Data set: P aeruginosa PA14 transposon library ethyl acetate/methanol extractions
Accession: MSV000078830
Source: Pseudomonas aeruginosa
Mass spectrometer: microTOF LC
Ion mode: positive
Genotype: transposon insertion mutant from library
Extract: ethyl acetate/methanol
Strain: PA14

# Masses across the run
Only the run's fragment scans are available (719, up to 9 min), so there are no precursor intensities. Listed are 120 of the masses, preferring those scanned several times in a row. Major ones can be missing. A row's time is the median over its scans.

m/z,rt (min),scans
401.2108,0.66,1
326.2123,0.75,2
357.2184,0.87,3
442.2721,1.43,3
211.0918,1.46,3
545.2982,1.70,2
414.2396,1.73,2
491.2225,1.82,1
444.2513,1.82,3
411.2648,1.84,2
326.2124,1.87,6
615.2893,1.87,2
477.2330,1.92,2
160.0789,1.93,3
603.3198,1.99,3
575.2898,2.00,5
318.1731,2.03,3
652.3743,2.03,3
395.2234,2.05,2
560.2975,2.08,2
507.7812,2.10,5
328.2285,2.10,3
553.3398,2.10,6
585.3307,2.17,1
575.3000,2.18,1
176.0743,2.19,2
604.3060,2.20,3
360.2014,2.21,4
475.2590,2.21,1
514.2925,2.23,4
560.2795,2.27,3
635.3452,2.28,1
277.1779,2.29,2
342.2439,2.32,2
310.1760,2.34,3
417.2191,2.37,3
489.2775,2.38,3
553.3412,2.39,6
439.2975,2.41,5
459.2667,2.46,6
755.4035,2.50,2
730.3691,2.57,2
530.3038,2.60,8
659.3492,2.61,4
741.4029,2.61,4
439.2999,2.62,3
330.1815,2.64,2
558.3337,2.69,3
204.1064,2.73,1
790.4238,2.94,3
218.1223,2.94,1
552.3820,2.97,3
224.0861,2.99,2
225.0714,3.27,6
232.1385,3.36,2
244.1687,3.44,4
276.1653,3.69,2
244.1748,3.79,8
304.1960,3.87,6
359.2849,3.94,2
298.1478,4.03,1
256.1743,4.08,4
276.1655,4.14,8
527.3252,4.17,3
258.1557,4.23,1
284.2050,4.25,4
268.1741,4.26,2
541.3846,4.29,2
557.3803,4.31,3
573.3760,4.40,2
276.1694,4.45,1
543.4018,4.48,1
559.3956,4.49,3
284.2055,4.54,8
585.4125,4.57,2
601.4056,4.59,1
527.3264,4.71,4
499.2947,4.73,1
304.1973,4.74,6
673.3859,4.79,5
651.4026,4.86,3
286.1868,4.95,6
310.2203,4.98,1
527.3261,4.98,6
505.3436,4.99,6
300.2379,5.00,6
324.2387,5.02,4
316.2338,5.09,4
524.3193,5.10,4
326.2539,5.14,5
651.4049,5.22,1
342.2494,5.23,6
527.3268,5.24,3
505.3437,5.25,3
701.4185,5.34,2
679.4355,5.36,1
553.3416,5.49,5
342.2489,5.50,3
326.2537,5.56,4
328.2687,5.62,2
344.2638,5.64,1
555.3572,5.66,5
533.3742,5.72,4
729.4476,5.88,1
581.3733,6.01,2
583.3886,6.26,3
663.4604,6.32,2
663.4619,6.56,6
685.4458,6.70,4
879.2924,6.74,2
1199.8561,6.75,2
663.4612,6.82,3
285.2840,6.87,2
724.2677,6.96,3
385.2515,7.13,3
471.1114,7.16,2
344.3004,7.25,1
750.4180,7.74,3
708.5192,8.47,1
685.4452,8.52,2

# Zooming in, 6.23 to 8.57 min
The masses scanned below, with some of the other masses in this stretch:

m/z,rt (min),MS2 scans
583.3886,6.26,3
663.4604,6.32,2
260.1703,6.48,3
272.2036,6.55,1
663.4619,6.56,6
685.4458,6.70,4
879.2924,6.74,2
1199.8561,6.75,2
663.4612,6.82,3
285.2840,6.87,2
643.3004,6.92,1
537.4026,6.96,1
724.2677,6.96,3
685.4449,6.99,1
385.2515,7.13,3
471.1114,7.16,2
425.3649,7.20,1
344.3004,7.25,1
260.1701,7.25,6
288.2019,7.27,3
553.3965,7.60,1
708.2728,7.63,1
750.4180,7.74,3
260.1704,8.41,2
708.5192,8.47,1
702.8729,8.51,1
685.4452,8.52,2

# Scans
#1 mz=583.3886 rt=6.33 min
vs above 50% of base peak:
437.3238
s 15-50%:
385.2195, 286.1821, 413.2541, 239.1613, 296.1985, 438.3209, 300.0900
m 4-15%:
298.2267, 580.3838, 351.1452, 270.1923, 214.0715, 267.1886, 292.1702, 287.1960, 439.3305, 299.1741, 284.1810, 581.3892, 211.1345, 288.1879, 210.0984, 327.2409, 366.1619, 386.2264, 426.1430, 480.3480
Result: Likely formula C30H56O9 ([M+Na]+, ion C30H56NaO9+). This scan alone may not settle the call.
Structure candidates for C30H56O9 [M+Na]+, most likely first:
- 0.40 CCCCCCCCCC(CC(=O)O)OC(=O)CC(CCCCCCCCC)OC1OC(C)C(O)C(O)C1O
- 0.60 something else
Peak formulas, by exact mass:
- 437.3238: C24H46NaO5+
- 287.1960: C17H28NaO2+
- 211.1345: C12H19O3+

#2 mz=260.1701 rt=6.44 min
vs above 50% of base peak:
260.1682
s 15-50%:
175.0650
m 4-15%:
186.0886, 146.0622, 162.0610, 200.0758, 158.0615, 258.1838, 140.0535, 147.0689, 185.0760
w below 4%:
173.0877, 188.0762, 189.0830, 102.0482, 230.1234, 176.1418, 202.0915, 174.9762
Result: Likely calcium adduct ion: CaC15H26N+. This scan alone may not settle the call.

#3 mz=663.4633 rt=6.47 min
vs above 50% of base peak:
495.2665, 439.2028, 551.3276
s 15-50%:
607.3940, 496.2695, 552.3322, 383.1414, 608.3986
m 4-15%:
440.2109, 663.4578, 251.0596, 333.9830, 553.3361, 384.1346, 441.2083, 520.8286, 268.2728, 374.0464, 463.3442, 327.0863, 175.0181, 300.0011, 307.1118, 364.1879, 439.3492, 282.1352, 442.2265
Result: Likely Tris(2,4-di-tert-butylphenyl)phosphate, CC(C)(C)c1ccc(OP(=O)(Oc2ccc(C(C)(C)C)cc2C(C)(C)C)Oc2ccc(C(C)(C)C)cc2C(C)(C)C)c(C(C)(C)C)c1 (C42H63O4P, [M+H]+).
Structure candidates for C42H63O4P [M+H]+, most likely first:
- 0.82 Tris(2,4-di-tert-butylphenyl)phosphate, CC(C)(C)c1ccc(OP(=O)(Oc2ccc(C(C)(C)C)cc2C(C)(C)C)Oc2ccc(C(C)(C)C)cc2C(C)(C)C)c(C(C)(C)C)c1
- 0.18 something else
Peak formulas, by exact mass:
- 663.4578: C42H64O4P+ precursor
- 607.3940: C38H56O4P+
- 551.3276: C34H48O4P+
- 495.2665: C30H40O4P+
- 439.2028: C26H32O4P+
- 383.1414: C22H24O4P+

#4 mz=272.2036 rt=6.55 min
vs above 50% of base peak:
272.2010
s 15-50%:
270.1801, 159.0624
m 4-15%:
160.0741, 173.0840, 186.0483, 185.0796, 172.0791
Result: Ion formula probably C18H26NO+. This scan alone may not settle the call.

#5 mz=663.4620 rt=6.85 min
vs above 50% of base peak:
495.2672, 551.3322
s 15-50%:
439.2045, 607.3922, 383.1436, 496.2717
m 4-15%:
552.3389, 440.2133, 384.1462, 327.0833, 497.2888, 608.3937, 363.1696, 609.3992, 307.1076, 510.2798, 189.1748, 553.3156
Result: Likely Tris(2,4-di-tert-butylphenyl)phosphate, CC(C)(C)c1ccc(OP(=O)(Oc2ccc(C(C)(C)C)cc2C(C)(C)C)Oc2ccc(C(C)(C)C)cc2C(C)(C)C)c(C(C)(C)C)c1 (C42H63O4P, [M+H]+). Likely class: Organic phosphoric acids and derivatives.
Structure candidates for C42H63O4P [M+H]+, most likely first:
- 0.81 Tris(2,4-di-tert-butylphenyl)phosphate, CC(C)(C)c1ccc(OP(=O)(Oc2ccc(C(C)(C)C)cc2C(C)(C)C)Oc2ccc(C(C)(C)C)cc2C(C)(C)C)c(C(C)(C)C)c1
- 0.19 something else
Peak formulas, by exact mass:
- 607.3922: C38H56O4P+
- 551.3322: C34H48O4P+
- 495.2672: C30H40O4P+
- 439.2045: C26H32O4P+
- 383.1436: C22H24O4P+
- 363.1696: C20H28O4P+
- 307.1076: C16H20O4P+

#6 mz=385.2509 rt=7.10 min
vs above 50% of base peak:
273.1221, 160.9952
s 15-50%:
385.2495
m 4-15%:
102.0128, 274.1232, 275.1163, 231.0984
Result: Likely formula C19H36N4S2 ([M+H]+, ion C19H37N4S2+).
Structure candidates for C19H36N4S2 [M+H]+, most likely first:
- 0.10 6-(dioctylamino)-1H-1,3,5-triazine-2,4-dithione, CCCCCCCCN(CCCCCCCC)c1nc(=S)[nH]c(=S)[nH]1
- 0.06 6-[bis(2-ethylhexyl)amino]-1H-1,3,5-triazine-2,4-dithione, CCCCC(CC)CN(CC(CC)CCCC)c1nc(=S)[nH]c(=S)[nH]1
- 0.84 something else
Peak formulas, by exact mass:
- 385.2495: C19H37N4S2+ precursor
- 273.1221: C11H21N4S2+
- 231.0984: C10H19N2S2+

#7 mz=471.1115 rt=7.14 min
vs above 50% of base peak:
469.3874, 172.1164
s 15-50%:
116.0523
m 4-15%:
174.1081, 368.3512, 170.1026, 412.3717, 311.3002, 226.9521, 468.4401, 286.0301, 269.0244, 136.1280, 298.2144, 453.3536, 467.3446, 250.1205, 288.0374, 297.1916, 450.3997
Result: Ion formula probably C26H16N4NaO4+. Another ion of the same compound would help confirm this. Some main peaks are unassigned, so the spectrum may be mixed.

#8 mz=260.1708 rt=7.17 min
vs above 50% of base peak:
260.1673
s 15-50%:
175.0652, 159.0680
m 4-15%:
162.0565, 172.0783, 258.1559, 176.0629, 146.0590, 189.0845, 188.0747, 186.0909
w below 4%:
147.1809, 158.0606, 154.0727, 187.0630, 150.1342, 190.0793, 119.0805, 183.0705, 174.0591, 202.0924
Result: Likely calcium adduct ion: CaC15H26N+.

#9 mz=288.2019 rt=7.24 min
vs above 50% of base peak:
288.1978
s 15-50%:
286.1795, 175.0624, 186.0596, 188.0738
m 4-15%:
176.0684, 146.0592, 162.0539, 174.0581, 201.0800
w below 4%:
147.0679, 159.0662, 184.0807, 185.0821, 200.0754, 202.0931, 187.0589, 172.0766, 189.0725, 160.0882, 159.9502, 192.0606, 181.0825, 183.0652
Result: Likely calcium adduct ion: CaC17H30N+.

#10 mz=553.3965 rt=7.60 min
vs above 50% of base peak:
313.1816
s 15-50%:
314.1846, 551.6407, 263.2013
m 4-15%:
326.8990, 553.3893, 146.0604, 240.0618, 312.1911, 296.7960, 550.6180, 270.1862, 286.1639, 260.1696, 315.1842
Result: Ion formula probably C30H58NaO5S+. This scan alone may not settle the call.
Structure candidates for C30H58O5S [M+Na]+, most likely first:
- 0.20 Didodecyl 3,3'-sulphinylbispropionate, CCCCCCCCCCCCOC(=O)CC[S+]([O-])CCC(=O)OCCCCCCCCCCCC
- 0.80 something else

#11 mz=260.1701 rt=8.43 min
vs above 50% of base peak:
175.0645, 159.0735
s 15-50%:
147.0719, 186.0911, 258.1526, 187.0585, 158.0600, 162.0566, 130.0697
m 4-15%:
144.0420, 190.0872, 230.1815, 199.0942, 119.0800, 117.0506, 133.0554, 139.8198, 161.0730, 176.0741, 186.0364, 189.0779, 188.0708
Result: Likely calcium adduct ion: CaC15H26N+. This scan alone may not settle the call.

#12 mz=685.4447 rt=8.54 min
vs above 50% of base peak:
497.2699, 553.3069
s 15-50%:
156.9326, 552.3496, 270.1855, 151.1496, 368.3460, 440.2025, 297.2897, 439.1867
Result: Ion formula probably C42H63NaO4P+. Another ion of the same compound would help confirm this.

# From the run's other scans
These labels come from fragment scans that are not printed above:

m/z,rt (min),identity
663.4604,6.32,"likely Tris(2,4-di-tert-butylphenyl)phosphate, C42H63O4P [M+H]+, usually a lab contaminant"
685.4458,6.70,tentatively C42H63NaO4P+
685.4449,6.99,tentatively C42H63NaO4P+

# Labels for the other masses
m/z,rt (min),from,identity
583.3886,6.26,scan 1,probably C30H56O9 [M+Na]+
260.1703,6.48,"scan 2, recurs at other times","probably a calcium adduct ion (perhaps background, or a peak's tail)"
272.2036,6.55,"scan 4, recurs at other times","tentatively C18H26NO+ (perhaps background, or a peak's tail)"
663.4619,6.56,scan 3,"likely Tris(2,4-di-tert-butylphenyl)phosphate, C42H63O4P [M+H]+, usually a lab contaminant"
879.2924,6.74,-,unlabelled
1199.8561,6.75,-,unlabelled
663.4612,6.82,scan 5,"likely Tris(2,4-di-tert-butylphenyl)phosphate, C42H63O4P [M+H]+, usually a lab contaminant"
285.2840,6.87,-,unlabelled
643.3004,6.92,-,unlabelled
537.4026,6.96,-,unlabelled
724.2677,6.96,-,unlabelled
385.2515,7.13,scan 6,probably C19H36N4S2 [M+H]+
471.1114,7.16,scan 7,tentatively C26H16N4NaO4+ (the spectrum may be mixed)
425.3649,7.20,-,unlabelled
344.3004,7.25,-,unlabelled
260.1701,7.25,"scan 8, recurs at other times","probably a calcium adduct ion (perhaps background, or a peak's tail)"
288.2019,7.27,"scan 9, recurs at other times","probably a calcium adduct ion (perhaps background, or a peak's tail)"
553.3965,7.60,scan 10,tentatively C30H58NaO5S+
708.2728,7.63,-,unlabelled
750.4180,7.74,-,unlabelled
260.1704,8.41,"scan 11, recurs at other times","probably a calcium adduct ion (perhaps background, or a peak's tail)"
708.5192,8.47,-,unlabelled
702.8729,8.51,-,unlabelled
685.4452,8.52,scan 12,tentatively C42H63NaO4P+